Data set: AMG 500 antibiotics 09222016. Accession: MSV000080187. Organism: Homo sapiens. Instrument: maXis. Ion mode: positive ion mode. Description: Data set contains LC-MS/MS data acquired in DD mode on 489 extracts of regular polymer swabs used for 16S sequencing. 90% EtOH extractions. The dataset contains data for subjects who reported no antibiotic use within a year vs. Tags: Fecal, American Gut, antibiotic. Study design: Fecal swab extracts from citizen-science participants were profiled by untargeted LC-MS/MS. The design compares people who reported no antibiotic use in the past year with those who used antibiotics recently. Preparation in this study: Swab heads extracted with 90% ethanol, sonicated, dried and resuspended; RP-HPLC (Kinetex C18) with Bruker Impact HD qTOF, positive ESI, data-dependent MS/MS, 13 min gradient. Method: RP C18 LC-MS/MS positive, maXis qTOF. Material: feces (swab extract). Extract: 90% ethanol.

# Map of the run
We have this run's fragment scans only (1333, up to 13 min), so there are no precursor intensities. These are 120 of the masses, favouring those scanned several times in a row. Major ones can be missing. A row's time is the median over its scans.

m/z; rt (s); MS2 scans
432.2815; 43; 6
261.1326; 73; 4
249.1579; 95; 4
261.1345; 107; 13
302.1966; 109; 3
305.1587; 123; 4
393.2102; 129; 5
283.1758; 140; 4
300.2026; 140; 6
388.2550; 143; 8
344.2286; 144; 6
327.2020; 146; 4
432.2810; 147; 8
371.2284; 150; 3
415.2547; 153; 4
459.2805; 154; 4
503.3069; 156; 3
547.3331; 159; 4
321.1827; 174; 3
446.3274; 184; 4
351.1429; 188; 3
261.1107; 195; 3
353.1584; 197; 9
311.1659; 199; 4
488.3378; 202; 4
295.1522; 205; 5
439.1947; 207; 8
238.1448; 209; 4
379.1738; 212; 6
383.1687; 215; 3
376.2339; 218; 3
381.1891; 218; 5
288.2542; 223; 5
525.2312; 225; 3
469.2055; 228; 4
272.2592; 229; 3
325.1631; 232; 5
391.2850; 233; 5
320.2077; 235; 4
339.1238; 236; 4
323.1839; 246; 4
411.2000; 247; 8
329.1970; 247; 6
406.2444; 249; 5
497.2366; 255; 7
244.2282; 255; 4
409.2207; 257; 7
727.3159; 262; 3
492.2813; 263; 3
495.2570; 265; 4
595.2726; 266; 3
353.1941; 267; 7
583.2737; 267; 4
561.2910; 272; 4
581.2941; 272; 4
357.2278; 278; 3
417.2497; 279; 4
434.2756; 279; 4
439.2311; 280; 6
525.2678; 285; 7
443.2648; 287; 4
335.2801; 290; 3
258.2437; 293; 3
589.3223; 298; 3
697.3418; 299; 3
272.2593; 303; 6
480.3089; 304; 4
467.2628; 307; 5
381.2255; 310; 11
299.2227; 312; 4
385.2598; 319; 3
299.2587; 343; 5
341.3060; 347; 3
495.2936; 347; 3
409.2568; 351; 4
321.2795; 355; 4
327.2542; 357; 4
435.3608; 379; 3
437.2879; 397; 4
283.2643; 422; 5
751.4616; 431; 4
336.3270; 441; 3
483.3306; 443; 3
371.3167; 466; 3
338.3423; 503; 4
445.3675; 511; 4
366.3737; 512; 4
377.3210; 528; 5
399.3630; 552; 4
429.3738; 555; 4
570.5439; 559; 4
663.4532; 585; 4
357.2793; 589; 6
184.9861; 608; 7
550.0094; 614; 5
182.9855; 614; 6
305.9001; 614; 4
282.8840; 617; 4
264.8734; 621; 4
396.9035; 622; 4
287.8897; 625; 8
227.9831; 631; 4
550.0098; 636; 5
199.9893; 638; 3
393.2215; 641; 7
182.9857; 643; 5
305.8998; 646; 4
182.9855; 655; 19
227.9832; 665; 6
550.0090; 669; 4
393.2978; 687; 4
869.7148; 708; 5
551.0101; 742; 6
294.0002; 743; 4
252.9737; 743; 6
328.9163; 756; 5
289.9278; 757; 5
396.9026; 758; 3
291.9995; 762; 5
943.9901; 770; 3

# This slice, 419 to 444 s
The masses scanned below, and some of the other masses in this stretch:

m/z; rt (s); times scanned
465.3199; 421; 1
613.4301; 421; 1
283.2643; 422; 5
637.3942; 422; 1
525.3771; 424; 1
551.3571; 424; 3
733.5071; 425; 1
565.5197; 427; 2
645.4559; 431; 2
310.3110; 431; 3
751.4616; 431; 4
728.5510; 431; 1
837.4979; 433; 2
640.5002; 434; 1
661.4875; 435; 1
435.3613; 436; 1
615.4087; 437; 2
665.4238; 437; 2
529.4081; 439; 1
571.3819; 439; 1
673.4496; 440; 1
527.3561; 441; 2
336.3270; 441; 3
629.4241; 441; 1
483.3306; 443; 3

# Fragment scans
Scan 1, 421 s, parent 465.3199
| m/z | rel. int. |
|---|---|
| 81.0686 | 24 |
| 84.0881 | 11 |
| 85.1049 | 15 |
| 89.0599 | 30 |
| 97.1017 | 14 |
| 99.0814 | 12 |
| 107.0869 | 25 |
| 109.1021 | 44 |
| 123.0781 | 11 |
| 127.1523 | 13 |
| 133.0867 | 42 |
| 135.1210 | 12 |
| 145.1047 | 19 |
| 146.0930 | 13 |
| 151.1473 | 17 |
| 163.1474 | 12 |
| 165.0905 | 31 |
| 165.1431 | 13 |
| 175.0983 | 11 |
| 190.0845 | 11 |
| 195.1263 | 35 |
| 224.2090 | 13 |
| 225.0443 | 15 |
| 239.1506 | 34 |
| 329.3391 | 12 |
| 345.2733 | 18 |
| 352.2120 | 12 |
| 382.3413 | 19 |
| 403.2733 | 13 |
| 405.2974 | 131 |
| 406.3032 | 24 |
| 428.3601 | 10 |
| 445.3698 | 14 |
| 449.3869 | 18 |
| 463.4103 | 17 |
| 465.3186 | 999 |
Tentative composition C25H46NaO6+.
Peak assignments:
97.1017 C7H13+
99.0814 C6H11O+
109.1021 C8H13+
123.0781 C6H12NaO+
151.1473 C11H19+
163.1474 C12H19+
165.0905 C10H13O2+
405.2974 C23H42NaO4+ loss of C2H4O2
465.3186 precursor

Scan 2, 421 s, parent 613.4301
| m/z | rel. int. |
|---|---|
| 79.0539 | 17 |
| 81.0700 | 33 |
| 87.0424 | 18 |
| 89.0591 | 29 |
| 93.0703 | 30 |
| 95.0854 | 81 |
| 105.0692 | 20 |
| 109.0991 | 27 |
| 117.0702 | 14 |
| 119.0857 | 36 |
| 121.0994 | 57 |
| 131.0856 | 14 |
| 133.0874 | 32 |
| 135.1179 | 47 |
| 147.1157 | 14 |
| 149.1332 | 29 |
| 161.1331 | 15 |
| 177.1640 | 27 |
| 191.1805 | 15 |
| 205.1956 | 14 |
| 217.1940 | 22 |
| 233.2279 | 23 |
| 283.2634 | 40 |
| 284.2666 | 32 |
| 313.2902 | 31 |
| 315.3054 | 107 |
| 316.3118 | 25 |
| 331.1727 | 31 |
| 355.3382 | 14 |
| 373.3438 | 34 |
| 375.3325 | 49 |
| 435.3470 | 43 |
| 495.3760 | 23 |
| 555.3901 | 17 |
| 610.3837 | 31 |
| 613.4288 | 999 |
Low-mass fragments fit 161.1331 C12H17+, 149.1332 C11H17+, 131.0856 C10H11+, 119.0857 C9H11+, 117.0702 C9H9+, 105.0692 C8H9+, 95.0854 C7H11+, 93.0703 C7H9+, 89.0591 C4H9O2+, 81.0700 C6H9+, 79.0539 C6H7+. Possible markers: 89.0591 (polyethylene glycol unit).

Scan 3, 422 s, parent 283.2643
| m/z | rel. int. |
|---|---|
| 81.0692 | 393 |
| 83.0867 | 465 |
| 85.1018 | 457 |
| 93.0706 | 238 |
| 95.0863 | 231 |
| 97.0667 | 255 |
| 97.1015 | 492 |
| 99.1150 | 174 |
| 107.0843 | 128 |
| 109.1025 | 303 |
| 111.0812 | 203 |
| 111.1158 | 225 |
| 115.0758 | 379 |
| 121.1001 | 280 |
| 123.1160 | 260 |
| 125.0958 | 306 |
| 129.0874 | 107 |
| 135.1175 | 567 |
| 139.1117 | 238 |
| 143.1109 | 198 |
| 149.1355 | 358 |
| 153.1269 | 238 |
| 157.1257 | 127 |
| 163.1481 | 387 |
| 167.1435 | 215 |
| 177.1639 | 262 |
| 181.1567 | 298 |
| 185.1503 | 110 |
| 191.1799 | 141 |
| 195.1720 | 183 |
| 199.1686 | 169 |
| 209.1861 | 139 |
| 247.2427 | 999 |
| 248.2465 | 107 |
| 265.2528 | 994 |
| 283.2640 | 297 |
Ion formula C18H35O2+; adduct and structure open.
Peak assignments:
81.0692 C6H9+
85.1018 C6H13+ loss of C12H22O2
93.0706 C7H9+
95.0863 C7H11+ loss of C11H24O2
97.1015 C7H13+ loss of C11H22O2
111.0812 C7H11O+ loss of C11H24O
115.0758 C6H11O2+ loss of C12H24
123.1160 C9H15+ loss of C9H20O2
125.0958 C8H13O+ loss of C10H22O
135.1175 C10H15+
139.1117 C9H15O+ loss of C9H20O
153.1269 C10H17O+ loss of C8H18O
167.1435 C11H19O+ loss of C7H16O
199.1686 C12H23O2+ loss of C6H12
247.2427 C18H31+ loss of 2 H2O
265.2528 C18H33O+ loss of H2O
283.2640 precursor

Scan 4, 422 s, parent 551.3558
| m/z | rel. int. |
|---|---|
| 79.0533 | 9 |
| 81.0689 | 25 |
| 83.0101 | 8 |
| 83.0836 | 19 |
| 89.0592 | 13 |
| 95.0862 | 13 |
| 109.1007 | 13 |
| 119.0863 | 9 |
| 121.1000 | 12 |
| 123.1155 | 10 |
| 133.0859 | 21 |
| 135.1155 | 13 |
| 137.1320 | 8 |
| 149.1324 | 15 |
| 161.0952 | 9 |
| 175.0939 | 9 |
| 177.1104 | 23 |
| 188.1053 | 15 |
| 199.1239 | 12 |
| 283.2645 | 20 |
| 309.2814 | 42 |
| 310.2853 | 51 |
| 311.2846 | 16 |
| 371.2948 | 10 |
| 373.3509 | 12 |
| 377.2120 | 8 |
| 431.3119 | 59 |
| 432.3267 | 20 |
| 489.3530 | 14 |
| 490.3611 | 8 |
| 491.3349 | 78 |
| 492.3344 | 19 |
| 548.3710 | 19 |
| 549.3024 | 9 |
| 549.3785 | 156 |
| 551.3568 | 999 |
Tentative composition C29H52NaO8+.

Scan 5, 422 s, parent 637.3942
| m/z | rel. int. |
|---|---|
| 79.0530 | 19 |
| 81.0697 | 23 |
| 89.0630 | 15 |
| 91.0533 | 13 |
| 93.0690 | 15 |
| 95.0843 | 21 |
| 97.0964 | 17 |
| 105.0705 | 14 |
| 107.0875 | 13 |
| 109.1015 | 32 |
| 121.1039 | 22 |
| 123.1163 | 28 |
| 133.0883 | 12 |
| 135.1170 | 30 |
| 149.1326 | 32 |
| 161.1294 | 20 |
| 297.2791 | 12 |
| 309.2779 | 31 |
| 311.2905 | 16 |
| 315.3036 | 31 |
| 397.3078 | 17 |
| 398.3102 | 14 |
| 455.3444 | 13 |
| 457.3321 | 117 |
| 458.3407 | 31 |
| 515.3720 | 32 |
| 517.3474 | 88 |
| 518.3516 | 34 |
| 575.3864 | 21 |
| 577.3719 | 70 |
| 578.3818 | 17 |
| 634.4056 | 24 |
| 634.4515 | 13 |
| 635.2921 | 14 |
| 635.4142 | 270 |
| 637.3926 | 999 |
Losses from the precursor: C2H4O2 to 577.3719, C6H12O6 to 457.3321. Low-mass fragments fit 149.1326 C11H17+, 135.1170 C10H15+, 123.1163 C9H15+, 109.1015 C8H13+, 105.0705 C8H9+, 81.0697 C6H9+.

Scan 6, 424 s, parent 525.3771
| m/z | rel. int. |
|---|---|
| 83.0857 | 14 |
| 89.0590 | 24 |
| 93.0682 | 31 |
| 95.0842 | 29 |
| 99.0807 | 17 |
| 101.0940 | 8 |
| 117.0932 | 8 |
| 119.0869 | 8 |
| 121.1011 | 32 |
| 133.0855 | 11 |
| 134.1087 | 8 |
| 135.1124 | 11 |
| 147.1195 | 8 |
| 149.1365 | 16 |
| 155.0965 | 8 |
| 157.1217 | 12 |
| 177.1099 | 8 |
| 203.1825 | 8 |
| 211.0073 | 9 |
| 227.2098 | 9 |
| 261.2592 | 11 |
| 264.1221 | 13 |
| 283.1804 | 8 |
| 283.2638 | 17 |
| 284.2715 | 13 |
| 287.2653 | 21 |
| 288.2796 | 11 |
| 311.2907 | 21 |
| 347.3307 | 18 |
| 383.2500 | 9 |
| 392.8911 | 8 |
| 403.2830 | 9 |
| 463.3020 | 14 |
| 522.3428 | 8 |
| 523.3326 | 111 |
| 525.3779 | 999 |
Ion formula C28H54NaO7+; adduct and structure open. Another ion of the same compound would help confirm this.

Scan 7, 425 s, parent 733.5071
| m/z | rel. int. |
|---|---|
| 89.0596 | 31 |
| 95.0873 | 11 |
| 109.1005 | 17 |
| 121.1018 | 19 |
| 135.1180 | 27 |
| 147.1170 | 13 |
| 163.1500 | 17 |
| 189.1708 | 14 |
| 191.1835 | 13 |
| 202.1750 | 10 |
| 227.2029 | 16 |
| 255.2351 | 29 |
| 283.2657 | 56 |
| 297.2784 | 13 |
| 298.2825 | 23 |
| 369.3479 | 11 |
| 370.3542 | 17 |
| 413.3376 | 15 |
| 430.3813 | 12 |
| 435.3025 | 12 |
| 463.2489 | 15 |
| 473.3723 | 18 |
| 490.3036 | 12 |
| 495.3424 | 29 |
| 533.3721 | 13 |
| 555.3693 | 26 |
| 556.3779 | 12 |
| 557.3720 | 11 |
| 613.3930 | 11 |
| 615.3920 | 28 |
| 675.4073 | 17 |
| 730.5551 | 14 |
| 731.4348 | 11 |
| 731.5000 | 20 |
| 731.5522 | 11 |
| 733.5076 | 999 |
Low-mass fragments fit 147.1170 C11H15+, 121.1018 C9H13+, 109.1005 C8H13+, 89.0596 C4H9O2+. Possible markers: 89.0596 (polyethylene glycol unit).

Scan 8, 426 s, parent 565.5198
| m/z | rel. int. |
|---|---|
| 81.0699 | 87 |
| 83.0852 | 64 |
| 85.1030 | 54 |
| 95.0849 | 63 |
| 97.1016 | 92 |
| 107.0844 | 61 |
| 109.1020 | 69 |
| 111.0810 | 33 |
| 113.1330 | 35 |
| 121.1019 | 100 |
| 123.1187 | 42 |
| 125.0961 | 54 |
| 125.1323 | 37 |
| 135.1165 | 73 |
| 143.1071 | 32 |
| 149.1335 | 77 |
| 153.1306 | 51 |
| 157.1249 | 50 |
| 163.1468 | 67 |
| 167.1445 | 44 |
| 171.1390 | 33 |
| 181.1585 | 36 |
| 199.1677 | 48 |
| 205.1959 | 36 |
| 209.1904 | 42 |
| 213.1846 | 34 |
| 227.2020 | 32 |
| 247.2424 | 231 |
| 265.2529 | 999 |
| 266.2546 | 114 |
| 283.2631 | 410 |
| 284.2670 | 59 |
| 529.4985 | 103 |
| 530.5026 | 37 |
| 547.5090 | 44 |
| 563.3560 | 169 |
Ion formula C36H69O4+; adduct and structure open. Likely class: Fatty Acyls.
Peak assignments:
81.0699 C6H9+
83.0852 C6H11+
95.0849 C7H11+
97.1016 C7H13+
109.1020 C8H13+
121.1019 C9H13+
125.0961 C8H13O+
135.1165 C10H15+
149.1335 C11H17+
209.1904 C14H25O+
247.2424 C18H31+
265.2529 C18H33O+
283.2631 C18H35O2+
529.4985 C36H65O2+ loss of 2 H2O
547.5090 C36H67O3+ loss of H2O

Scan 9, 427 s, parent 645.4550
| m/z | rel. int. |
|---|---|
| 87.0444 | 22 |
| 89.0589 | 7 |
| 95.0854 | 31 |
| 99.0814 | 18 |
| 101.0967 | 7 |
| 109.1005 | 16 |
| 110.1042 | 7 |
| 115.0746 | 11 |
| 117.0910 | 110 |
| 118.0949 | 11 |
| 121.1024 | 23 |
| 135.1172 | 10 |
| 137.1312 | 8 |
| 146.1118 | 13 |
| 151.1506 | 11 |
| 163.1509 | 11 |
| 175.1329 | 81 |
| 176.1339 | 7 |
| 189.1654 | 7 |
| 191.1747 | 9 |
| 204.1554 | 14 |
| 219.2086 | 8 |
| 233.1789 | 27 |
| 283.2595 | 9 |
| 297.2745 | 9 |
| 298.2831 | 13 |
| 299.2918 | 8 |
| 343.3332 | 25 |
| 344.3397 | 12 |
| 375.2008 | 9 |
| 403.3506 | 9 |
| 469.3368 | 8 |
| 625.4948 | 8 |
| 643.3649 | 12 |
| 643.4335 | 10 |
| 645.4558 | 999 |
Tentative composition C33H66NaO10+. Another ion of the same compound would help confirm this.
Peak assignments:
87.0444 C4H7O2+
89.0589 C4H9O2+
95.0854 C7H11+
99.0814 C6H11O+
101.0967 C6H13O+
109.1005 C8H13+
115.0746 C6H11O2+
117.0910 C6H13O2+
135.1172 C10H15+
175.1329 C9H19O3+
375.2008 C16H32NaO8+
469.3368 C23H49O9+ loss of C10H17NaO
645.4558 precursor

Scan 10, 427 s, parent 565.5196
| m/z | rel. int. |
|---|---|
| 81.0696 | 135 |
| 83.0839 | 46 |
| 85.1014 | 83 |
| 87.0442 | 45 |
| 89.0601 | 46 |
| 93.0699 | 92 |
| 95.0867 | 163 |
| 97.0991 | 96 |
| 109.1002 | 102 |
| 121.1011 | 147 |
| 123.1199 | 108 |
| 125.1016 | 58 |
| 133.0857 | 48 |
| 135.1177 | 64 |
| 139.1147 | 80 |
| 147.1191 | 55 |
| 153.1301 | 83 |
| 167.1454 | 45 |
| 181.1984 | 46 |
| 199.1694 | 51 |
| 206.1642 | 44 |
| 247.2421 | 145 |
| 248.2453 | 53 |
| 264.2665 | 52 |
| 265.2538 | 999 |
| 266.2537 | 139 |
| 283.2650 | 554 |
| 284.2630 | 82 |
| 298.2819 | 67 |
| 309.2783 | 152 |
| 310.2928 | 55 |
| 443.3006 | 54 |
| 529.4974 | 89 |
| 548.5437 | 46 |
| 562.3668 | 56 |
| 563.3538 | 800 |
Ion formula C36H69O4+; adduct and structure open.

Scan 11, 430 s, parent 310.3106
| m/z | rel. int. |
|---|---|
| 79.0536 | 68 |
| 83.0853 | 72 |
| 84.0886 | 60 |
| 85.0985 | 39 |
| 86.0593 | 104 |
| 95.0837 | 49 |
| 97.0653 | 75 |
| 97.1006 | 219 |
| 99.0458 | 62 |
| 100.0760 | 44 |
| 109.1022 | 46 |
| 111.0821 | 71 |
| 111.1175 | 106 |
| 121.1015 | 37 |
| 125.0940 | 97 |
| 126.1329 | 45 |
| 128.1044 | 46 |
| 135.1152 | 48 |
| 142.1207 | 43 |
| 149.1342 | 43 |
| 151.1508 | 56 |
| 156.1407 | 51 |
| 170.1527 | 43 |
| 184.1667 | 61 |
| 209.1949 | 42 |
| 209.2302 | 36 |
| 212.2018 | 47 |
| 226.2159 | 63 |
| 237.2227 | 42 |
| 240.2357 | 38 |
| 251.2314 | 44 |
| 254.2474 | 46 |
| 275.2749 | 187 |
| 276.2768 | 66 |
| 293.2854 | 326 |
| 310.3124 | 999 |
Likely the lipid FA 20:1 amide (C20H39NO, [M+H]+).
Peak assignments:
79.0536 C6H7+
83.0853 C6H11+
86.0593 C4H8NO+
97.0653 C6H9O+
97.1006 C7H13+
100.0760 C5H10NO+
109.1022 C8H13+
111.1175 C8H15+ loss of C12H25NO
121.1015 C9H13+
212.2018 C13H26NO+ loss of C7H14
226.2159 C14H28NO+ loss of C6H12
237.2227 C16H29O+ loss of C4H11N
254.2474 C16H32NO+ loss of C4H8
275.2749 C20H35+ loss of H2O + NH3
293.2854 C20H37O+ loss of NH3
310.3124 precursor

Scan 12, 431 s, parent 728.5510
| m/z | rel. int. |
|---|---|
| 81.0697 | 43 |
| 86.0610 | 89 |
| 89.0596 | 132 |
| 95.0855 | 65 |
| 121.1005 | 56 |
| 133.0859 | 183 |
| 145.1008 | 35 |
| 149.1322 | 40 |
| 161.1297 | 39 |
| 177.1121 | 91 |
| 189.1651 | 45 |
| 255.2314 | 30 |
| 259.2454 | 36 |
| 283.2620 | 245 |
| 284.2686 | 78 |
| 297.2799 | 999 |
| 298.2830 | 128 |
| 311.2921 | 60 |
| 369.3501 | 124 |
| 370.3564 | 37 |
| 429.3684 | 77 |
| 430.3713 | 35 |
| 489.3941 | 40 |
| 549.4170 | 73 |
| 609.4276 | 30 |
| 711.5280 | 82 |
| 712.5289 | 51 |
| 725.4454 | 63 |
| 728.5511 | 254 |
Low-mass fragments fit 121.1005 C9H13+, 95.0855 C7H11+, 89.0596 C4H9O2+.

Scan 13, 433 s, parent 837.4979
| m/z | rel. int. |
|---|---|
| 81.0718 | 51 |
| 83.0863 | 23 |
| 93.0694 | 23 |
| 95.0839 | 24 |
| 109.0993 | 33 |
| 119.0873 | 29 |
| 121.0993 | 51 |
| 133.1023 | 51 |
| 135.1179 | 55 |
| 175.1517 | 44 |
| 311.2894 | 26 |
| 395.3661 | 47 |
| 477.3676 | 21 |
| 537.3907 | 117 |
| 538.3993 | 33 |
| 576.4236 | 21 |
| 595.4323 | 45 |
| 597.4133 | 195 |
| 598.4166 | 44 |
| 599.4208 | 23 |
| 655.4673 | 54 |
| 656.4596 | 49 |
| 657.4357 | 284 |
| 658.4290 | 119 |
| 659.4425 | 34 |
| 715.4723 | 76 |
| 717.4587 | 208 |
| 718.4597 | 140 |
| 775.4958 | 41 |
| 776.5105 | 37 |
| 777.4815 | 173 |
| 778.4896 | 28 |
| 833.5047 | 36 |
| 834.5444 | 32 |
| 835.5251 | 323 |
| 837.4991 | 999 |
Losses from the precursor: C6H12O6 to 657.4357. Low-mass fragments fit 93.0694 C7H9+, 83.0863 C6H11+.

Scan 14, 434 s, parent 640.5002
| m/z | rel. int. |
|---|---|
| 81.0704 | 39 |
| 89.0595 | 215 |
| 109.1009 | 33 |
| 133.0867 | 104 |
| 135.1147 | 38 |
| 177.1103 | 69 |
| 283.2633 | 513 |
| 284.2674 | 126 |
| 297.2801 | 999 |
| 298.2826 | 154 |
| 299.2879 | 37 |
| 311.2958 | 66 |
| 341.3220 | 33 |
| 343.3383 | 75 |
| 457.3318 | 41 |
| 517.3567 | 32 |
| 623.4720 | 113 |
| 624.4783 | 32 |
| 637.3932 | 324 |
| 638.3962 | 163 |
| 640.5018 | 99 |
C33H70NO10+; most likely C33H66O10 as [M+NH4]+. No structure assigned.
Peak assignments:
89.0595 C4H9O2+
133.0867 C6H13O3+
283.2633 C18H35O2+
297.2801 C19H37O2+
311.2958 C20H39O2+
623.4720 C33H67O10+ loss of NH3
640.5018 precursor
Chance of each structure for C33H66O10 [M+NH4]+:
CCCCCCCCCCCCCCCCC(=O)OCCOCCOCCOCCOCCOCCOCCOCCO (in silico): 20%
other: 80%

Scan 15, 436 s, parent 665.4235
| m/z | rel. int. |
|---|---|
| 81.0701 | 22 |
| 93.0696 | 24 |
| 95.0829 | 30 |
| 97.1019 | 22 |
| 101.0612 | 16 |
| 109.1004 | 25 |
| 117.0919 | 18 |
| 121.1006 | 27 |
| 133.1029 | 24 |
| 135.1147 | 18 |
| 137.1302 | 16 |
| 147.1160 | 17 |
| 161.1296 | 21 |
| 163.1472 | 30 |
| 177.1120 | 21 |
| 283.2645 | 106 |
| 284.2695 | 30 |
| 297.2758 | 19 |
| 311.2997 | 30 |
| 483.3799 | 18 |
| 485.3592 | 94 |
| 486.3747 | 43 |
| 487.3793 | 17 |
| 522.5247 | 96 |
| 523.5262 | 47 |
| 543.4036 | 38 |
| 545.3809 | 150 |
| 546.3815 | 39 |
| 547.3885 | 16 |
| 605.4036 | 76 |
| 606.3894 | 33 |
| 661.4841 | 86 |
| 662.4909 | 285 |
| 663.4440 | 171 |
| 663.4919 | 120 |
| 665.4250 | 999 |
Losses from the precursor: C2H4O2 to 605.4036, C6H12O6 to 485.3592. Low-mass fragments fit 121.1006 C9H13+, 117.0919 C6H13O2+, 97.1019 C7H13+, 93.0696 C7H9+, 81.0701 C6H9+.

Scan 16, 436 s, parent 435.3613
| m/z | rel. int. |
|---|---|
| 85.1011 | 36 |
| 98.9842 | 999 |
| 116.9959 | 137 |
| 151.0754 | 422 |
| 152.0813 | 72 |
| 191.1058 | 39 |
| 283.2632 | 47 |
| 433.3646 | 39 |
Tentatively Tris(2-ethylhexyl)phosphate, CCCCC(CC)COP(=O)(OCC(CC)CCCC)OCC(CC)CCCC or a related isomer (C24H51O4P, [M+H]+). Likely class: Organic phosphoric acids and derivatives. A better scan would help confirm this.
Peak assignments:
98.9842 H4O4P+
Chance of each structure for C24H51O4P [M+H]+:
Tris(2-ethylhexyl)phosphate, CCCCC(CC)COP(=O)(OCC(CC)CCCC)OCC(CC)CCCC: 35%
trioctyl phosphate, CCCCCCCCOP(=O)(OCCCCCCCC)OCCCCCCCC: 3%
didodecyl hydrogen phosphate, CCCCCCCCCCCCOP(=O)(O)OCCCCCCCCCCCC: 3%
other: 59%

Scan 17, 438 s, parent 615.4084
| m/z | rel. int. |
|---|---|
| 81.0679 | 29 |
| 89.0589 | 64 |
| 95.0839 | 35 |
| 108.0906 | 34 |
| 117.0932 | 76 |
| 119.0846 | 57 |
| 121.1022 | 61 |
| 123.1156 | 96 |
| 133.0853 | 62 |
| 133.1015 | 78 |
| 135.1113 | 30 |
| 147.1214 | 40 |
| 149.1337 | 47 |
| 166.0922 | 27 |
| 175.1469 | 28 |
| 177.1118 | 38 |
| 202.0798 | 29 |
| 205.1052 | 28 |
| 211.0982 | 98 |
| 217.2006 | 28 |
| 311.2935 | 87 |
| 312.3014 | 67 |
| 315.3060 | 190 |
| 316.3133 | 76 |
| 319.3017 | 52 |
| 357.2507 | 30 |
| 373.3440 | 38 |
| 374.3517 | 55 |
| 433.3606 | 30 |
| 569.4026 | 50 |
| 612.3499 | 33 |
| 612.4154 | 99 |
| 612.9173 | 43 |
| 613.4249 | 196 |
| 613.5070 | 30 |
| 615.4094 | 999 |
Tentative composition C29H55N6O8+. This spectrum alone may not be enough to confirm it.
Peak assignments:
121.1022 C9H13+
133.1015 C10H13+
211.0982 C12H11N4+
312.3014 C18H38N3O+
315.3060 C23H39+
316.3133 C23H40+•
357.2507 C17H33N4O4+
373.3440 C21H45N2O3+
374.3517 C24H44N3+
569.4026 C28H53N6O6+ loss of CH2O2
615.4094 precursor

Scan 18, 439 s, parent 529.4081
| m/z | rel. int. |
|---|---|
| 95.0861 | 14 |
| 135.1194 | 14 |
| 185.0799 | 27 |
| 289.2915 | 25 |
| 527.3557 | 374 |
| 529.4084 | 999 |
Tentative composition C28H58NaO7+. Another ion of the same compound would help confirm this.

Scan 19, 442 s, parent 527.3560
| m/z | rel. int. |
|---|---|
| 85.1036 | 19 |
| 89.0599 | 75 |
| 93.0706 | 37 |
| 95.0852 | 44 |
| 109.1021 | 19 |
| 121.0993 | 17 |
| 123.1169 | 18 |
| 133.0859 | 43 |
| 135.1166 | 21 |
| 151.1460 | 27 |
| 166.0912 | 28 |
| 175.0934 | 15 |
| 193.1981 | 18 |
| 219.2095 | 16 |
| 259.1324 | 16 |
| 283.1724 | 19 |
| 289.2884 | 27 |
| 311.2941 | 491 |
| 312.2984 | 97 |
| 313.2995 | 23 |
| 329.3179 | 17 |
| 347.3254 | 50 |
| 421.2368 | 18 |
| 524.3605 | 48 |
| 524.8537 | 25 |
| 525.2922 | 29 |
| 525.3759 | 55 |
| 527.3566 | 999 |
Low-mass fragments fit 95.0852 C7H11+, 93.0706 C7H9+, 89.0599 C4H9O2+. Possible markers: 89.0599 (polyethylene glycol unit).

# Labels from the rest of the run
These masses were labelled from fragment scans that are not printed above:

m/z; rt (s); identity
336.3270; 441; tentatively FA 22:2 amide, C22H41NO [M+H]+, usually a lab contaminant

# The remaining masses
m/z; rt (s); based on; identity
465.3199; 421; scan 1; tentatively C25H46NaO6+
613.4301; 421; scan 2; unlabelled
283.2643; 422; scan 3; C18H35O2+
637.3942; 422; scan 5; unlabelled
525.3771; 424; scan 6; probably C28H54NaO7+
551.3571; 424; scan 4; tentatively C29H52NaO8+
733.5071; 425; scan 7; unlabelled
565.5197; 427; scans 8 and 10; C36H69O4+
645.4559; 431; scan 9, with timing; probably [M+Na]+ of the molecule that gives 640.5002 (C33H66O10)
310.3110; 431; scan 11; likely FA 20:1 amide, C20H39NO [M+H]+
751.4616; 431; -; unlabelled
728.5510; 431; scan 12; unlabelled
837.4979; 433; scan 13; unlabelled
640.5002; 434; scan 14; probably C33H66O10 [M+NH4]+
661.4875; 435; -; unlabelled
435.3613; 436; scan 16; tentatively Tris(2-ethylhexyl)phosphate or an isomer, C24H51O4P [M+H]+, usually a lab contaminant
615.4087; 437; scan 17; tentatively C29H55N6O8+
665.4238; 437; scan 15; unlabelled
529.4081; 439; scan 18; tentatively C28H58NaO7+
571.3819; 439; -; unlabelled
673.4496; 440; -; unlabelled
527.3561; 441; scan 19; unlabelled
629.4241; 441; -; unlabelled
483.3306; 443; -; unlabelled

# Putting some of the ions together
- At 434 s, 2 masses probably come from one molecule, C33H66O10: 640.5002 [M+NH4]+ and 645.4559 [M+Na]+.